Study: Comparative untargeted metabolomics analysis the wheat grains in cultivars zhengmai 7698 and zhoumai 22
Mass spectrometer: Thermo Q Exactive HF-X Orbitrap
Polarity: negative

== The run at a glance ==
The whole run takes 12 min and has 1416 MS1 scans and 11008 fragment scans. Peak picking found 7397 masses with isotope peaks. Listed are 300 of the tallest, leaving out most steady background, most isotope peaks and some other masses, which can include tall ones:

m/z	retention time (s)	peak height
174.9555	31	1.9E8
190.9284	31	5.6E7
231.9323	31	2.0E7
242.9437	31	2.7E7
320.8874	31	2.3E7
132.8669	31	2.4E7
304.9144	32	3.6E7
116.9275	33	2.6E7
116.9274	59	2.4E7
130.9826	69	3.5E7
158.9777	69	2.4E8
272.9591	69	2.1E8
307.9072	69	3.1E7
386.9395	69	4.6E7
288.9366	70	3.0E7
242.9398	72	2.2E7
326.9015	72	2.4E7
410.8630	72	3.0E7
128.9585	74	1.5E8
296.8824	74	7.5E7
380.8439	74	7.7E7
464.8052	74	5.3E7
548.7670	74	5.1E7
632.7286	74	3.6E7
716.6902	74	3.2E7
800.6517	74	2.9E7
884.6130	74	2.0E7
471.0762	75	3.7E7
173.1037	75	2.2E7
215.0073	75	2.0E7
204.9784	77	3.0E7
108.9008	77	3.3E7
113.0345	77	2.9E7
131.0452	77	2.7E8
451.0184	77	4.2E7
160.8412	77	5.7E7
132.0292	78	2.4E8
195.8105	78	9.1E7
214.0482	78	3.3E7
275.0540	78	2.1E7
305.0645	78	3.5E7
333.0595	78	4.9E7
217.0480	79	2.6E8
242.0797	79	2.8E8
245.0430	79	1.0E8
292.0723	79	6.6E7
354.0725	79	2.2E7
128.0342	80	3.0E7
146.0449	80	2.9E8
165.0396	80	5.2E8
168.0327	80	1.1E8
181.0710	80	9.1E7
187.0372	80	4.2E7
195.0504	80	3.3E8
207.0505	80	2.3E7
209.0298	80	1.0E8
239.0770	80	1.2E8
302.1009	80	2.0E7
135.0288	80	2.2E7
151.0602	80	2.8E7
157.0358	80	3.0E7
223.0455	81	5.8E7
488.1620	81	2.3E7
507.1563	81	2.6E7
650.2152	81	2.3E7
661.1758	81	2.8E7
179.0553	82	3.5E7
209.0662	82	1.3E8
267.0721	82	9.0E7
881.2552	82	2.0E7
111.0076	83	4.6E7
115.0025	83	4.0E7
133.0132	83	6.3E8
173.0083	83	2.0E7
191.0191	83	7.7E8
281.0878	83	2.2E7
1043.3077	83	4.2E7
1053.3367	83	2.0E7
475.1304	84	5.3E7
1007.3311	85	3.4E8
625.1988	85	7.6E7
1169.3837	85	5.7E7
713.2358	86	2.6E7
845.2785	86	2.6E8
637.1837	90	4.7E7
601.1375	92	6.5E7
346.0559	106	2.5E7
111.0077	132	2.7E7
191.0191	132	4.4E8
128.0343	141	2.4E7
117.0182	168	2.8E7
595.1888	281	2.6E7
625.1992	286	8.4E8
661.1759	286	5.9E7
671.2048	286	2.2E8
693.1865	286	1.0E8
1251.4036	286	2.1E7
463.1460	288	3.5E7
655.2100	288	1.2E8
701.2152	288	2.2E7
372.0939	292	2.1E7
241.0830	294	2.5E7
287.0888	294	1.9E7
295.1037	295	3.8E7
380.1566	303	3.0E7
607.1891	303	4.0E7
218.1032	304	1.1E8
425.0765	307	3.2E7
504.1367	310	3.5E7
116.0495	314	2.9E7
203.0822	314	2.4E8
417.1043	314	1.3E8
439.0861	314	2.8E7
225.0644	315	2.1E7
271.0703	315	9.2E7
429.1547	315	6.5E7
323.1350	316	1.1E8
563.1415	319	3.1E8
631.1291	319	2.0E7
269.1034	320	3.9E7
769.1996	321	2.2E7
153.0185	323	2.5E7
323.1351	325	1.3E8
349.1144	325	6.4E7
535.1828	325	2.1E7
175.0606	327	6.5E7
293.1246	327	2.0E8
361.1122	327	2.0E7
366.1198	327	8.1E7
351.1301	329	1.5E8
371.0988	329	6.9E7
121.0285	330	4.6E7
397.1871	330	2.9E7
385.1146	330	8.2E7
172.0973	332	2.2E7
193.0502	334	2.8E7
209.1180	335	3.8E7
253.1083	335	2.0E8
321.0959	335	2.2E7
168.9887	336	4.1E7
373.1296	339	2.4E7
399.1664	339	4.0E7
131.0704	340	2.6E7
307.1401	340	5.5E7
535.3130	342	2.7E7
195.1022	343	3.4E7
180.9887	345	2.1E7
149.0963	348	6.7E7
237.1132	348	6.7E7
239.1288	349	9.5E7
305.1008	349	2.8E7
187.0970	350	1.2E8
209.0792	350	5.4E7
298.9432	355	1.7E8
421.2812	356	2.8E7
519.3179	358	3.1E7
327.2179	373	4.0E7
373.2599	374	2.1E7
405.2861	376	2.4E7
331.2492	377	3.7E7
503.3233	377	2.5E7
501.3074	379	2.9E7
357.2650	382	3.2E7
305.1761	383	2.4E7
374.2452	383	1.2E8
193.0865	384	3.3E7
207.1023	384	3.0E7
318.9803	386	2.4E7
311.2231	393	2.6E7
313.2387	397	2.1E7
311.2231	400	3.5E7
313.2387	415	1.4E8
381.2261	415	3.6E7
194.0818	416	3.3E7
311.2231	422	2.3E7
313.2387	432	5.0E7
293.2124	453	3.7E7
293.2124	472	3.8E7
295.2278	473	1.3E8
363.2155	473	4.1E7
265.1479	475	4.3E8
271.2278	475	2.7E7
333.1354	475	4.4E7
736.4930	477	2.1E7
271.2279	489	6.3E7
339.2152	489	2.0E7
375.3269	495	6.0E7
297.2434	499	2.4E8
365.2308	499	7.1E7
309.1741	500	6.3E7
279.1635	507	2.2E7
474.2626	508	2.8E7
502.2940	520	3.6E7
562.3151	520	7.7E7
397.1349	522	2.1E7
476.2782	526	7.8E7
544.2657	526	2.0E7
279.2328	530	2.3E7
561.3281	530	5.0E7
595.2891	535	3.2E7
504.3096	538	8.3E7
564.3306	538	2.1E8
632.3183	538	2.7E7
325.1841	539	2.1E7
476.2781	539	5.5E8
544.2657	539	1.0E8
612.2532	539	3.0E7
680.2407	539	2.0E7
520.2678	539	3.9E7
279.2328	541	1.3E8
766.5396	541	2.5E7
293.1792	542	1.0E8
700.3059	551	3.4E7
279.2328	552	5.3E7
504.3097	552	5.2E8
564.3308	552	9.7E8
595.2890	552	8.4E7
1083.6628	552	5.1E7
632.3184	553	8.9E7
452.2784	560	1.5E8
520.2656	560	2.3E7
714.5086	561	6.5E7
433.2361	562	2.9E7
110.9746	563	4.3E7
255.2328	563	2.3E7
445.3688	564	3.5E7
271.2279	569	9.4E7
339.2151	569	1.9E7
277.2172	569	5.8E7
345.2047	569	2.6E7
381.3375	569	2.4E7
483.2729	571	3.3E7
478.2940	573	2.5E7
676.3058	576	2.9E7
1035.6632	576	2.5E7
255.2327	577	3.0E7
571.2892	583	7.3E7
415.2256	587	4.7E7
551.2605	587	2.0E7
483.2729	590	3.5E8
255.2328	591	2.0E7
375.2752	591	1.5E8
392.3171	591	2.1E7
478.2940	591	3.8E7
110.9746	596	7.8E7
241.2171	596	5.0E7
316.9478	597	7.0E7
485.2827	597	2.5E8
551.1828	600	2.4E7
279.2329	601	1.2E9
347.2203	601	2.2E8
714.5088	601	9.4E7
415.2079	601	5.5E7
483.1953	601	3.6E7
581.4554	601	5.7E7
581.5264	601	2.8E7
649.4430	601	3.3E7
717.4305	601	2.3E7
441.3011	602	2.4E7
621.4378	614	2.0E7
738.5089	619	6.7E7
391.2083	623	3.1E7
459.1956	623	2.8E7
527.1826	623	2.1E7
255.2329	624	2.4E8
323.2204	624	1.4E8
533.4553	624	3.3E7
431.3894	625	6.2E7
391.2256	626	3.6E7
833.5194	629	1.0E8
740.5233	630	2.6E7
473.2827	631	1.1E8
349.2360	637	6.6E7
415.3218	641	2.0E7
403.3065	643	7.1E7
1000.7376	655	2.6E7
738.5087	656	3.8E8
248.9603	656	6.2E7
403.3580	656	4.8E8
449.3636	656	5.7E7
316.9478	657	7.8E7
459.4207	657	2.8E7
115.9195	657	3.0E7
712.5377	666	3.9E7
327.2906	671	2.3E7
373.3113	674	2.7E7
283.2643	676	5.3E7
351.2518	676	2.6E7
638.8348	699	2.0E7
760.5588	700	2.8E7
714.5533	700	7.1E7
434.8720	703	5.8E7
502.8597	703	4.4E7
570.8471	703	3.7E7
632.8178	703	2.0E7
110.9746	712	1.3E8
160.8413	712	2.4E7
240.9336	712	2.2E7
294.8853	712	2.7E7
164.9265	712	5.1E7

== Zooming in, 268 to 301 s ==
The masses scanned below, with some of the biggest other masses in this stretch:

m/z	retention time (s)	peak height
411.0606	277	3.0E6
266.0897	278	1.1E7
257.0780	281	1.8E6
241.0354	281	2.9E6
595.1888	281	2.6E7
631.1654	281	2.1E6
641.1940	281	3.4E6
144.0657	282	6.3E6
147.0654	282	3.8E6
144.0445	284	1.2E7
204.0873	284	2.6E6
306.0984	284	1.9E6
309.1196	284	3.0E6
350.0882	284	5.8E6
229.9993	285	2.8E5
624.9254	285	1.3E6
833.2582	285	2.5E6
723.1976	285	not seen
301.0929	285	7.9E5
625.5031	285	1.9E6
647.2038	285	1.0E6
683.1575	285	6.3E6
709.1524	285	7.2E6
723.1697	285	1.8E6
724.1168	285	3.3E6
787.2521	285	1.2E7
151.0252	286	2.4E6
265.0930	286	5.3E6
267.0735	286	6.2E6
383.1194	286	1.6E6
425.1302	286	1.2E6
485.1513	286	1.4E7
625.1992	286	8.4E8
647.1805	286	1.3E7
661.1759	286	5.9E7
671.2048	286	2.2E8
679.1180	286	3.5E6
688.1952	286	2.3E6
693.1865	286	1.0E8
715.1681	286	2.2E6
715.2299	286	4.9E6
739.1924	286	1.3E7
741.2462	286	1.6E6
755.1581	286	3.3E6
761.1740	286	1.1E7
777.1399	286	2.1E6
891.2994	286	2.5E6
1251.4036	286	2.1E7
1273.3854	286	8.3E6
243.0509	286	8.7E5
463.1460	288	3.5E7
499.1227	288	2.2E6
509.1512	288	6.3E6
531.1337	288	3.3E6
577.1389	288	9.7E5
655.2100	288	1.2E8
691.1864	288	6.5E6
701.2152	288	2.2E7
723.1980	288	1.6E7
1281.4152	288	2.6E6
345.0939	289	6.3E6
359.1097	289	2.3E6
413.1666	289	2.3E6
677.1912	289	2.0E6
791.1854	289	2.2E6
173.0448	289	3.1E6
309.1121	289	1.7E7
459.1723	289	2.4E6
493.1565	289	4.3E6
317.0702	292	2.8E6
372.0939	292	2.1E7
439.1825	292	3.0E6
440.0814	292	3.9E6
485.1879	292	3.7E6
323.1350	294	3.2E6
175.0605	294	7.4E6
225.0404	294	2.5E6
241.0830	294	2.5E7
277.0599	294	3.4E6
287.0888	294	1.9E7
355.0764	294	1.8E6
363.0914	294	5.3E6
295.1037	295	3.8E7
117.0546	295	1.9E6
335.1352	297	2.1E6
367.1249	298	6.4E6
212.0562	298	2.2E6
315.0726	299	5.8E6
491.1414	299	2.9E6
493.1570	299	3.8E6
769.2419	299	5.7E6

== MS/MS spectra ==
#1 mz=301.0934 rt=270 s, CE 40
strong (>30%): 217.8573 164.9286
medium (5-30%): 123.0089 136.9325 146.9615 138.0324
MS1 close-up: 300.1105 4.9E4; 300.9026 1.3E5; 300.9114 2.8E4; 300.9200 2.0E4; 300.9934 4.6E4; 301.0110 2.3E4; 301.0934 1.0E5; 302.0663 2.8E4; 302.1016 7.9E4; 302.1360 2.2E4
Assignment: Tentative composition C13H17O8-. This scan alone may not settle the call. Some main peaks are unassigned, so the spectrum may be mixed. The spectrum may be mixed.

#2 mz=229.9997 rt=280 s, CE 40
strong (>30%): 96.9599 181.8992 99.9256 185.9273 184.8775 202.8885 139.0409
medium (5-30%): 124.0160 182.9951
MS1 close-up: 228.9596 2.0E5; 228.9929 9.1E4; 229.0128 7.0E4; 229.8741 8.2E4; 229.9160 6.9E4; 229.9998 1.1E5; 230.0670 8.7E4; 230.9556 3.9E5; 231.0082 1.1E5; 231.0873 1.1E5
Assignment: Reads as inorganic or metal-containing ion. The spectrum may be mixed.

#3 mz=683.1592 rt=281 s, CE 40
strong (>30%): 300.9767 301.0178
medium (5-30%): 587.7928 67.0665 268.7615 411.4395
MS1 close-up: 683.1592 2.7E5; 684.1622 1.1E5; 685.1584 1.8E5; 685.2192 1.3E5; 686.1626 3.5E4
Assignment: Tentative composition C27H36ClO18-. Another ion of the same compound would help confirm this.

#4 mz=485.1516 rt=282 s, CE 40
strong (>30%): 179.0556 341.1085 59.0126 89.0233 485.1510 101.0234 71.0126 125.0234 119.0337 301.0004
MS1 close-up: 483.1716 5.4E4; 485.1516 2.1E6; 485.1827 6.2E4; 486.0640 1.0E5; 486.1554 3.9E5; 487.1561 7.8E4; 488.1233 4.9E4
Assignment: No formula scored well. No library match.

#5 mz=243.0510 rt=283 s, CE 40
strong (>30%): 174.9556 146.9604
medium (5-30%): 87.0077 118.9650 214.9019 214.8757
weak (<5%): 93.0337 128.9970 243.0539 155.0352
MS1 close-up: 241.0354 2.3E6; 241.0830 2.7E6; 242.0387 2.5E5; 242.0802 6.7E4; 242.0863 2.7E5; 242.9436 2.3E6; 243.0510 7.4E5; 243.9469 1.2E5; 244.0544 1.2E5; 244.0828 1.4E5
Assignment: Reads as inorganic or metal-containing ion. The spectrum may be mixed.

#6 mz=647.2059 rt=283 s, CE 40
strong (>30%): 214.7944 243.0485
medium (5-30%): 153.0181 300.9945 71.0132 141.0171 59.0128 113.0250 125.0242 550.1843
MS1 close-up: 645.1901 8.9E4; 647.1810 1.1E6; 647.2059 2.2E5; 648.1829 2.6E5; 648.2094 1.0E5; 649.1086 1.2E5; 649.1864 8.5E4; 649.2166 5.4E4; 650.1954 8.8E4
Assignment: No formula scored well. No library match. The spectrum may be mixed.

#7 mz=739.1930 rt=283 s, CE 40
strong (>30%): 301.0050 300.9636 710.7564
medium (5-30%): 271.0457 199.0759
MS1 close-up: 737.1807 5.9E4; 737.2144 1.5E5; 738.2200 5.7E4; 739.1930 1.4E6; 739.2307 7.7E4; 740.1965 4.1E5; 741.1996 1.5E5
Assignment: Tentative composition C27H40NaO22-. Another ion of the same compound would help confirm this.

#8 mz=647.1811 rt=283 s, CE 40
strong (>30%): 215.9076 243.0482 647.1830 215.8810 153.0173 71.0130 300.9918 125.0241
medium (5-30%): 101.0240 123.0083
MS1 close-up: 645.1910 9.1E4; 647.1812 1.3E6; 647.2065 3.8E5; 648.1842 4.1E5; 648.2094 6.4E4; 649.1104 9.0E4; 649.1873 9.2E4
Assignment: Appears at about the same time as scan 3, and together they fit one molecule, C27H36O18, as [M+Cl]- there and [M-H]- here. Without that clue: No formula scored well. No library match.

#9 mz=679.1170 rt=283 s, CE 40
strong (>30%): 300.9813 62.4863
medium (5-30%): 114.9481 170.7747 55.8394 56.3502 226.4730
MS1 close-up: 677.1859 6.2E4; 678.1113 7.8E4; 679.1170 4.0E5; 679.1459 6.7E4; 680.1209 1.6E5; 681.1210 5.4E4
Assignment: Reads as inorganic or metal-containing ion. This scan alone may not settle the call.

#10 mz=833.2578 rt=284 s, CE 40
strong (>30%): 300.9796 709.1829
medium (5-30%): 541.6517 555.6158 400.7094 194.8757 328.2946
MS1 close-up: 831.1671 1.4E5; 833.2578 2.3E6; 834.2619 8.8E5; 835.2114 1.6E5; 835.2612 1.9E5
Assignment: Tentative composition C32H49O25-. Another ion of the same compound would help confirm this. Some main peaks are unassigned, so the spectrum may be mixed.

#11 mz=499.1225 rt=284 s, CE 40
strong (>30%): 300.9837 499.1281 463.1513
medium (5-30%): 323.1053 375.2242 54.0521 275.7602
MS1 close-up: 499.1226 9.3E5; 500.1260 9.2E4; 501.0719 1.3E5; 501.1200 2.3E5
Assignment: Composition C19H28ClO13-; not identified further. Another ion of the same compound would help confirm this.

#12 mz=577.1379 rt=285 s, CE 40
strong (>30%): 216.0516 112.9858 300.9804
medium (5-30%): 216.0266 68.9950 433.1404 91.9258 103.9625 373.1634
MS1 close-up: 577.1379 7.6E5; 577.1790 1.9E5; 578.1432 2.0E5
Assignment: Comes out with scan 11, and together they fit one molecule, C19H28O13, as [M+Cl]- there and [M+CF3COO]- here. From this scan alone: Tentative composition C21H30NaO17-. Another ion of the same compound would help confirm this.

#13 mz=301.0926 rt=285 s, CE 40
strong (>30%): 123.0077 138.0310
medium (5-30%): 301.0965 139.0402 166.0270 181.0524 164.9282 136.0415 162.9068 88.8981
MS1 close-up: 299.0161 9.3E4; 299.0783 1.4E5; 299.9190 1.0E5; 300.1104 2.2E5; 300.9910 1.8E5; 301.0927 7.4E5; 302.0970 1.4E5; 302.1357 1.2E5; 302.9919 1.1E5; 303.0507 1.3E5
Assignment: Likely formula C13H18O8 ([M-H]-, ion C13H17O8-). Another ion of the same compound would help confirm this.
Peak formulas, by exact mass: 138.0310 C7H6O3-•

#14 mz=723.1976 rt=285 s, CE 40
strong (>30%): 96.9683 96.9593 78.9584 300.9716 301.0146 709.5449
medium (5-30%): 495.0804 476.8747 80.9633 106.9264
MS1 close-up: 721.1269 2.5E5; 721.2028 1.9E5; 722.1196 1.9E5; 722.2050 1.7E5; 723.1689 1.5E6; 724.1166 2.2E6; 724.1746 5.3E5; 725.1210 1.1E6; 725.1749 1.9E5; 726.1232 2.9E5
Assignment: Tentative composition C27H40NaO21-. Another ion of the same compound would help confirm this. Some main peaks are unassigned, so the spectrum may be mixed.

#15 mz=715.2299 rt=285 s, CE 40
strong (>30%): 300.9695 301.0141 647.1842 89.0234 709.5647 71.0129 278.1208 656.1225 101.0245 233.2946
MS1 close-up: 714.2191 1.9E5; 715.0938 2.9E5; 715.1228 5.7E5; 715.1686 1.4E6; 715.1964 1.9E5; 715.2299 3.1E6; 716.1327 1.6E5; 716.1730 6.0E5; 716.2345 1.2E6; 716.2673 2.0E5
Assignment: Tentative composition C28H43O21-. Another ion of the same compound would help confirm this.

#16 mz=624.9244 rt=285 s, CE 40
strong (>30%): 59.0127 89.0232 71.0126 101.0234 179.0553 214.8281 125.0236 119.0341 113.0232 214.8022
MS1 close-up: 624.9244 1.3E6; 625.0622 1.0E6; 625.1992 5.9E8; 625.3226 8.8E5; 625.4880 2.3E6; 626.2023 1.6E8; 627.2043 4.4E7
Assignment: No formula scored well. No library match. The spectrum may be mixed.

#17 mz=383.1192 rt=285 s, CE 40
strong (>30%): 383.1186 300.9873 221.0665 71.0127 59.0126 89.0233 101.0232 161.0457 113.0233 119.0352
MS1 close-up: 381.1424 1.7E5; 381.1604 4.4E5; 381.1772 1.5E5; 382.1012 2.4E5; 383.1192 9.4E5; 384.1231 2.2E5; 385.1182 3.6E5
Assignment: Composition C14H23O12-; not identified further.

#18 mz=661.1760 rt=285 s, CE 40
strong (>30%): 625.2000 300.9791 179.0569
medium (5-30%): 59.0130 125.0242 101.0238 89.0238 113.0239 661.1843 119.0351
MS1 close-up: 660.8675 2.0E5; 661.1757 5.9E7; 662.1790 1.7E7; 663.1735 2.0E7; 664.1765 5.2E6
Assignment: Tentative composition C25H38ClO18-.
Peak formulas, by exact mass: 59.0130 C2H3O2- | 89.0238 C3H5O3- | 101.0238 C4H5O3- | 113.0239 C5H5O3- | 119.0351 C4H7O4- | 125.0242 C6H5O3-

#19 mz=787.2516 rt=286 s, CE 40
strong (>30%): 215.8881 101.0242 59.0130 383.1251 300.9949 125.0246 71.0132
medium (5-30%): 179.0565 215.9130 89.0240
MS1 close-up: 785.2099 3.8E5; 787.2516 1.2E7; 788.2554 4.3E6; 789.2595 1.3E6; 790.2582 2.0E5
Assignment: Tentative composition C31H47O23-.

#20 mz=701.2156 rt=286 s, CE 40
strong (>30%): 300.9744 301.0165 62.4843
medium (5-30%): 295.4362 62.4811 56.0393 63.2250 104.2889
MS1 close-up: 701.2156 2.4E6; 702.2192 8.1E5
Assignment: Tentative composition C27H41O21-. Another ion of the same compound would help confirm this. Some main peaks are unassigned, so the spectrum may be mixed.

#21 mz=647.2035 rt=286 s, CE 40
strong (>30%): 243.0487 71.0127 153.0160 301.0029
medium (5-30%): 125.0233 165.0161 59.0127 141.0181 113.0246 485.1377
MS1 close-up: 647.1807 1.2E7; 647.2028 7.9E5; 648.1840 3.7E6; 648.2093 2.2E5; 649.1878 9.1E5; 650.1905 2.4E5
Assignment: Tentative composition C24H39O20-. The spectrum may be mixed.
Peak formulas, by exact mass: 59.0127 C2H3O2- | 71.0127 C3H3O2- | 113.0246 C5H5O3- | 125.0233 C6H5O3- | 141.0181 C6H5O4- | 243.0487 C10H11O7-

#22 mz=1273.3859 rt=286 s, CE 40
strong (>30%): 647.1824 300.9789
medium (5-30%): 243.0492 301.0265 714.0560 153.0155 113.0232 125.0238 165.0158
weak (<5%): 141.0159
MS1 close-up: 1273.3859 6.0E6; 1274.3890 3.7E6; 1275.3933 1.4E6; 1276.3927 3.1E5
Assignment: Appears at about the same time as scan 18, and together they fit one molecule, C25H38O18, as [M+Cl]- there and [2M+Na-2H]- here. From this scan alone: No formula scored well. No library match.

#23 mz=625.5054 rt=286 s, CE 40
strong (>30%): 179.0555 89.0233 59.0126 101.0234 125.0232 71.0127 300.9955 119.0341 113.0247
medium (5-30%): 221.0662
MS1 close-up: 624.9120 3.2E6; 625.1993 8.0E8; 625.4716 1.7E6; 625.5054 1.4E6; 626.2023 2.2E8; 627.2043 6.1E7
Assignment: No formula scored well. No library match. The spectrum may be mixed.

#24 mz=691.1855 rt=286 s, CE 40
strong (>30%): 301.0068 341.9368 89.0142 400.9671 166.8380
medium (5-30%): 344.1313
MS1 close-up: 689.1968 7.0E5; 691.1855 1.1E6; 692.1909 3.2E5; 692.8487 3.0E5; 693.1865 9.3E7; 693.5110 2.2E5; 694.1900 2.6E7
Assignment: Appears at about the same time as scan 20, and the two masses fit one molecule, C26H40O19, as [M+HCOO]- there and [M+Cl]- here. So this ion is probably C26H40ClO19-.

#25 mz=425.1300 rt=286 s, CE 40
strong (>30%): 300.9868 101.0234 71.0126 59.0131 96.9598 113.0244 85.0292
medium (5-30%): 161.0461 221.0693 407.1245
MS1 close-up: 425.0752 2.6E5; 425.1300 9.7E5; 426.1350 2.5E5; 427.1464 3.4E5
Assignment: Composition C16H25O13-; not identified further. Another ion of the same compound would help confirm this.
Peak formulas, by exact mass: 59.0131 C2H3O2- | 71.0126 C3H3O2- | 85.0292 C4H5O2- | 101.0234 C4H5O3- | 113.0244 C5H5O3-

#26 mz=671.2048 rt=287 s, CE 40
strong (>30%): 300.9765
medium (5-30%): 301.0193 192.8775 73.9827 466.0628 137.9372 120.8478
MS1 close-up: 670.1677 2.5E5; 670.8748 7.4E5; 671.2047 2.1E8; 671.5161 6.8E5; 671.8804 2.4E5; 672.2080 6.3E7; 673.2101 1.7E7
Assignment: Elutes with scan 18, and together they fit one molecule, C25H38O18, as [M+Cl]- there and [M+HCOO]- here. The ion is then C26H39O20-.

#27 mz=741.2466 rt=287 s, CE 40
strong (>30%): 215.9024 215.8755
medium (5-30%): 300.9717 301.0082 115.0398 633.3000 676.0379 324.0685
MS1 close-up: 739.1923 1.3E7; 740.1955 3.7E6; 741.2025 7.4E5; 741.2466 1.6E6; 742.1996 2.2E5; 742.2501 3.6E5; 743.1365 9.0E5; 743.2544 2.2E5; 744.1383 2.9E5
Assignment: Tentative composition C30H45O21-. Another ion of the same compound would help confirm this. Some main peaks are unassigned, so the spectrum may be mixed.

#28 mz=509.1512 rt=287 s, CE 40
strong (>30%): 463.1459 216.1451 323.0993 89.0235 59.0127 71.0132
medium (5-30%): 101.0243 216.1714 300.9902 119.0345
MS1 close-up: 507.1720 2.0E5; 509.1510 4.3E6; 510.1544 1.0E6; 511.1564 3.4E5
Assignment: Elutes with scan 11, and together they fit one molecule, C19H28O13, as [M+Cl]- there and [M+HCOO]- here. The ion is then C20H29O15-.

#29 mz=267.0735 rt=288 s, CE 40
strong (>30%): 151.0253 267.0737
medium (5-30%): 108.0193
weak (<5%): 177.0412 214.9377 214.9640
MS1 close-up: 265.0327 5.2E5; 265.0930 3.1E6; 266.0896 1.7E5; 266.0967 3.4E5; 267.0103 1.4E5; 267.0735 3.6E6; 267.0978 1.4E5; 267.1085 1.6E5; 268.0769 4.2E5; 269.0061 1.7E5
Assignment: Composition C10H11N4O5-; not identified further. Likely class: Purine nucleosides.
Peak formulas, by exact mass: 108.0193 C4H2N3O- | 151.0253 C5H3N4O2- | 177.0412 C7H5N4O2- (loss of C3H6O3) | 267.0737 C10H11N4O5- precursor

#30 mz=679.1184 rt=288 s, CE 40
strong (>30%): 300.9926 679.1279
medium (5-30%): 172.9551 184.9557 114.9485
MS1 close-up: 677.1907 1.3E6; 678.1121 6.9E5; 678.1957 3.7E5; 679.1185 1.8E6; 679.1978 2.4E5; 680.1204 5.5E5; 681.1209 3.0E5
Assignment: Reads as inorganic or metal-containing ion. This scan alone may not settle the call.

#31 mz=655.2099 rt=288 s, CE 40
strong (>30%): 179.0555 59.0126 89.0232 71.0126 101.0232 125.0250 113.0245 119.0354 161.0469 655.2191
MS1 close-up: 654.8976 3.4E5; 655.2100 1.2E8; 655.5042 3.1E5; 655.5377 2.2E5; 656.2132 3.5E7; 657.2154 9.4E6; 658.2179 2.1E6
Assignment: Elutes with scan 20, and together they fit one molecule, C26H40O19, as [M+HCOO]- there and [M-H]- here. So this ion is probably C26H39O19-.
Peak formulas, by exact mass: 59.0126 C2H3O2- | 71.0126 C3H3O2- | 89.0232 C3H5O3- | 101.0232 C4H5O3- | 113.0245 C5H5O3- | 179.0555 C6H11O6-

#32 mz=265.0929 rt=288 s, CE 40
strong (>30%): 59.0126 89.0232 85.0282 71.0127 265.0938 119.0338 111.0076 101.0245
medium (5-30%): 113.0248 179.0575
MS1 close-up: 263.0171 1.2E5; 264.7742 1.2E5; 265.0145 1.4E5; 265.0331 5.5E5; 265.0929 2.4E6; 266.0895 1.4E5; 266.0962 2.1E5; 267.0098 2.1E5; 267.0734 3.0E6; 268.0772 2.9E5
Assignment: Likely formula C10H18O8 ([M-H]-, ion C10H17O8-). Likely class: Organooxygen compounds.
Peak formulas, by exact mass: 59.0126 C2H3O2- | 71.0127 C3H3O2- | 85.0282 C4H5O2- | 89.0232 C3H5O3- | 101.0245 C4H5O3- | 111.0076 C5H3O3- | 119.0338 C4H7O4- | 265.0938 C10H17O8- precursor
Structure candidates for C10H18O8 [M-H]-, most likely first: CC(C)(OC1OC(CO)C(O)C(O)C1O)C(=O)O: 12% | none of these: 88%

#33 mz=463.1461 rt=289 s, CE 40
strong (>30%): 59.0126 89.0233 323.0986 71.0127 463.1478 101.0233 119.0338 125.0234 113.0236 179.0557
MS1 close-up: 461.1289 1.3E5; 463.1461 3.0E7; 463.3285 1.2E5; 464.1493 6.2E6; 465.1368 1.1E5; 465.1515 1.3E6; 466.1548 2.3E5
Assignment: Comes out with scan 11, and the two masses fit one molecule, C19H28O13, as [M+Cl]- there and [M-H]- here. From this scan alone: No formula scored well. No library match.

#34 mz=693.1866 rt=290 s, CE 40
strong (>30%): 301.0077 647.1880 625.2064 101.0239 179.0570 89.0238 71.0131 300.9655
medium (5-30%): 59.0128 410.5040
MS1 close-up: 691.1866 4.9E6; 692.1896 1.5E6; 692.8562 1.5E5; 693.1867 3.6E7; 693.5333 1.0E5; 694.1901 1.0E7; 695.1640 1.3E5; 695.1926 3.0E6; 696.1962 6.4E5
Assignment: Appears at about the same time as scan 3, and the two masses fit one molecule, C27H36O18, as [M+Cl]- there and [M+HCOO]- here. That would make the ion C28H37O20-.

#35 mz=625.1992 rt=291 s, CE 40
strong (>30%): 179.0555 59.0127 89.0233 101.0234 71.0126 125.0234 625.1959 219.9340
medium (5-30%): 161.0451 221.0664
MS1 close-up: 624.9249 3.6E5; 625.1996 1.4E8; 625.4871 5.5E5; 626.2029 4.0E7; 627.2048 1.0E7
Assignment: Elutes with scan 18, and the two masses fit one molecule, C25H38O18, as [M+Cl]- there and [M-H]- here. [M-H]- of C25H38O18; a weak lead is COc1ccc(OC2OC(COC3OC(COC4OC(CO)C(O)C(O)C4O)C(O)C(O)C3O)C(O)C(O)C2O)cc1O or something close to it.
Peak formulas, by exact mass: 59.0127 C2H3O2- | 71.0126 C3H3O2- | 89.0233 C3H5O3- | 101.0234 C4H5O3- | 125.0234 C6H5O3- | 161.0451 C6H9O5- | 179.0555 C6H11O6- | 625.1959 C25H37O18- precursor

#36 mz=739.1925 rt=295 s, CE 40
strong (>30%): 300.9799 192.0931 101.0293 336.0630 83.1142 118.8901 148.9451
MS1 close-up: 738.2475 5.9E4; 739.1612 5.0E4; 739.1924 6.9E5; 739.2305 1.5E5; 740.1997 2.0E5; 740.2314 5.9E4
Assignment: Elutes with scan 35, and the two masses fit one molecule, C25H38O18, as [M-H]- there and [M+CF3COO]- here. That would make the ion C27H38F3O20-.
Peak formulas, by exact mass: 192.0931 C15H12-• | 300.9799 C8H4F3O9-

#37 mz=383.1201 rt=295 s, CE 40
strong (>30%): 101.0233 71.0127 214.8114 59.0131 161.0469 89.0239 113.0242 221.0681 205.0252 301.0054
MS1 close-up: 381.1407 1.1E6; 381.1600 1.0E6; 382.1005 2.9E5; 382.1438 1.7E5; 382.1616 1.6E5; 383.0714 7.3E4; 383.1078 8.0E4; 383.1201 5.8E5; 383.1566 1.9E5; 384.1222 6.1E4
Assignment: Composition C14H23O12-; not identified further. Likely class: Organooxygen compounds.
Peak formulas, by exact mass: 59.0131 C2H3O2- | 71.0127 C3H3O2- | 89.0239 C3H5O3- | 101.0233 C4H5O3- | 113.0242 C5H5O3-

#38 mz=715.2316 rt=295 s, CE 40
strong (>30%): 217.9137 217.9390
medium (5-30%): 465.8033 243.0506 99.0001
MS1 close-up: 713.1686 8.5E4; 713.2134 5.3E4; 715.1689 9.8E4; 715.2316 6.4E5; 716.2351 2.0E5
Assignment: Tentative composition C28H43O21-. Another ion of the same compound would help confirm this. Some main peaks are unassigned, so the spectrum may be mixed.

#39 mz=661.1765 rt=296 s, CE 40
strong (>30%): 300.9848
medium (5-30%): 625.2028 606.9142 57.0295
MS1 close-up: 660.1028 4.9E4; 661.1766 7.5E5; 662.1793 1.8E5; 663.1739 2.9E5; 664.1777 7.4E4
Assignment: Elutes with scan 35, and together they fit one molecule, C25H38O18, as [M-H]- there and [M+Cl]- here. The ion is then C25H38ClO18-.

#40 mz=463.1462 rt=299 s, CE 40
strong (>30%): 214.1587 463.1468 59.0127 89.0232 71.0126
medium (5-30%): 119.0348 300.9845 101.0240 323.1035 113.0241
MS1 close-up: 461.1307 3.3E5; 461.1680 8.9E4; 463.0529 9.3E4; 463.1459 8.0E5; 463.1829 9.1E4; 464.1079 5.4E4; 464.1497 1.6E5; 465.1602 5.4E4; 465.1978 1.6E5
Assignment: This mass peaks at the same time as that of scan 11, and the two masses fit one molecule, C19H28O13, as [M+Cl]- there and [M-H]- here. The ion is then C19H27O13-.
Peak formulas, by exact mass: 59.0127 C2H3O2- | 71.0126 C3H3O2- | 89.0232 C3H5O3- | 101.0240 C4H5O3- | 113.0241 C5H5O3- | 119.0348 C4H7O4- | 463.1468 C19H27O13- precursor

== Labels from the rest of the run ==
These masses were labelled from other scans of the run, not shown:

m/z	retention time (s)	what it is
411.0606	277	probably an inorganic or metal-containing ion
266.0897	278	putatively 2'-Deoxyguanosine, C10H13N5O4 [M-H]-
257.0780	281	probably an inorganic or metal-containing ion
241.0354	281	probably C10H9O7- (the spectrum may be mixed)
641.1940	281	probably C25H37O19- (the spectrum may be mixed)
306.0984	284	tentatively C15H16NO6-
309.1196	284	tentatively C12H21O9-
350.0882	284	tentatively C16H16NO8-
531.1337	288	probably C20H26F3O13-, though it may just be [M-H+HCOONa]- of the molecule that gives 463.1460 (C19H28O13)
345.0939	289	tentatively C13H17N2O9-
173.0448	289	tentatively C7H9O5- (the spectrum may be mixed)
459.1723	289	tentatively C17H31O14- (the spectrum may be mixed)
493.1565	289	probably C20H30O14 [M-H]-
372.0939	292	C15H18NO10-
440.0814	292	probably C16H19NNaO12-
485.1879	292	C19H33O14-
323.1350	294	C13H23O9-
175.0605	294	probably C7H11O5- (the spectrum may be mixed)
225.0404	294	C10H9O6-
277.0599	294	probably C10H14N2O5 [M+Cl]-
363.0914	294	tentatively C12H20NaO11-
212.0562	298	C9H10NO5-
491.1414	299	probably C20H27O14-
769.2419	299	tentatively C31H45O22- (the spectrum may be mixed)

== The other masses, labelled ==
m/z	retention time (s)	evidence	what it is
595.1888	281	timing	probably [M-H]- of the molecule that gives 641.1940 (C24H36O17)
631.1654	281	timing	probably [M+Cl]- of the molecule that gives 641.1940 (C24H36O17)
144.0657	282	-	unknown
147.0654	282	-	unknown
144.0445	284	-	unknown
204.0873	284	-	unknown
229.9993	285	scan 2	probably an inorganic or metal-containing ion
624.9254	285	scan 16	unknown
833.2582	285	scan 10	tentatively C32H49O25- (the spectrum may be mixed)
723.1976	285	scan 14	tentatively C27H40NaO21- (the spectrum may be mixed) (not in the survey scan, so doubtful)
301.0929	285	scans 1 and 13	probably C13H18O8 [M-H]-
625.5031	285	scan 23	unknown
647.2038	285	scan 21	tentatively C24H39O20- (the spectrum may be mixed)
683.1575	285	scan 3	tentatively C27H36ClO18-, which with 715.1681 and 761.1740 fits [M+Cl]- of C27H36O18
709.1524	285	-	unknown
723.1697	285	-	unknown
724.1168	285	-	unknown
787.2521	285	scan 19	tentatively C31H47O23-
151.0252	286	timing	probably an in-source fragment of the molecule that gives 267.0735 (C10H11N4O5-)
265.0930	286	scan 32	probably C10H18O8 [M-H]-
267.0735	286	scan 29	C10H11N4O5-
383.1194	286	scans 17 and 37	probably C14H23O12-
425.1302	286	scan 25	probably C16H25O13-
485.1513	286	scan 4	unknown
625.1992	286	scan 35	tentatively COc1ccc(OC2OC(COC3OC(COC4OC(CO)C(O)C(O)C4O)C(O)C(O)C3O)C(O)C(O)C2O)cc1O or an isomer, C25H38O18 [M-H]-
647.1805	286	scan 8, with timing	probably [M+Na-2H]- of the molecule that gives 625.1992 (C25H38O18)
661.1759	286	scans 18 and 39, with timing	probably [M+Cl]- of the molecule that gives 625.1992 (C25H38O18)
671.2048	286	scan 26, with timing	probably [M+HCOO]- of the molecule that gives 625.1992 (C25H38O18)
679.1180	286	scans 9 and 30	probably an inorganic or metal-containing ion
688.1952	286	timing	probably [M+NO3]- of the molecule that gives 625.1992 (C25H38O18)
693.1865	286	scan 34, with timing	tentatively C28H37O20-, though it may just be [M-H+HCOONa]- of the molecule that gives 625.1992 (C25H38O18)
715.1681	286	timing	probably [M-H+HCOONa]- of the molecule that gives 683.1575 (tentatively C27H36O18)
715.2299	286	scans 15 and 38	tentatively C28H43O21-
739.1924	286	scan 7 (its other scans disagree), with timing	tentatively C27H40NaO22-, though it may just be [M+CF3COO]- of the molecule that gives 625.1992 (C25H38O18)
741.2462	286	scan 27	tentatively C30H45O21- (the spectrum may be mixed)
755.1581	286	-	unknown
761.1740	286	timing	probably [M+CF3COO]- of the molecule that gives 683.1575 (tentatively C27H36O18)
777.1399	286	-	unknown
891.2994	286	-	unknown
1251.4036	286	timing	probably [2M-H]- of the molecule that gives 625.1992 (C25H38O18)
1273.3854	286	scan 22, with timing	probably [2M+Na-2H]- of the molecule that gives 625.1992 (C25H38O18)
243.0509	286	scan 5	probably an inorganic or metal-containing ion
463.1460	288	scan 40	C19H27O13-, which with 509.1512 and 499.1227 fits [M-H]- of C19H28O13
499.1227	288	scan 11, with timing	probably [M+Cl]- of the molecule that gives 463.1460 (C19H28O13)
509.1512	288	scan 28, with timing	probably [M+HCOO]- of the molecule that gives 463.1460 (C19H28O13)
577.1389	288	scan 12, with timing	tentatively C21H30NaO17-, though it may just be [M+CF3COO]- of the molecule that gives 463.1460 (C19H28O13)
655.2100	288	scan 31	probably C24H36O17 [M+CH3COO]-
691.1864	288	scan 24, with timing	probably [M+Cl]- of the molecule that gives 701.2152 (tentatively C26H40O19)
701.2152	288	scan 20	tentatively C27H41O21- (the spectrum may be mixed), which with 691.1864 and 723.1980 fits [M+HCOO]- of C26H40O19
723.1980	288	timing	probably [M-H+HCOONa]- of the molecule that gives 701.2152 (tentatively C26H40O19)
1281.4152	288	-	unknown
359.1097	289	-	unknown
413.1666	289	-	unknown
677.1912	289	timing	probably [M-H+CH3COONa]- of the molecule that gives 655.2100 (C24H36O17)
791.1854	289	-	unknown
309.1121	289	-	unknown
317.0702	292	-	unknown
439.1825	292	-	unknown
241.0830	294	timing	probably [M-H]- of the molecule that gives 277.0599 (C10H14N2O5)
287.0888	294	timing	probably [M+HCOO]- of the molecule that gives 277.0599 (C10H14N2O5)
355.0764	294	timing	probably [M+CF3COO]- of the molecule that gives 277.0599 (C10H14N2O5)
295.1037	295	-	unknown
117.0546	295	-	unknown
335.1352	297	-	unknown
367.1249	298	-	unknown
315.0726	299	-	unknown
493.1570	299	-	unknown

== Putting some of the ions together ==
- At 281 s, 3 masses probably come from one molecule, C24H36O17: 641.1940 [M+HCOO]-, 595.1888 [M-H]- and 631.1654 [M+Cl]-.
- At 285 s, 3 masses probably come from one molecule, C27H36O18: 683.1575 [M+Cl]-, 715.1681 [M-H+HCOONa]- and 761.1740 [M+CF3COO]-.
- At 286 s, 7 masses probably come from one molecule, tentatively COc1ccc(OC2OC(COC3OC(COC4OC(CO)C(O)C(O)C4O)C(O)C(O)C3O)C(O)C(O)C2O)cc1O or an isomer (C25H38O18): 625.1992 [M-H]-, 671.2048 [M+HCOO]-, 661.1759 [M+Cl]-, 688.1952 [M+NO3]-, 647.1805 [M+Na-2H]-, 1251.4036 [2M-H]- and 1273.3854 [2M+Na-2H]-.
- At 288 s, 2 masses probably come from one molecule, C24H36O17: 655.2100 [M+CH3COO]- and 677.1912 [M-H+CH3COONa]-.
- At 288 s, 3 masses probably come from one molecule, C19H28O13: 463.1460 [M-H]-, 509.1512 [M+HCOO]- and 499.1227 [M+Cl]-.
- At 288 s, 3 masses probably come from one molecule, C26H40O19: 701.2152 [M+HCOO]-, 691.1864 [M+Cl]- and 723.1980 [M-H+HCOONa]-.
- At 294 s, 4 masses probably come from one molecule, C10H14N2O5: 277.0599 [M+Cl]-, 241.0830 [M-H]-, 287.0888 [M+HCOO]- and 355.0764 [M+CF3COO]-.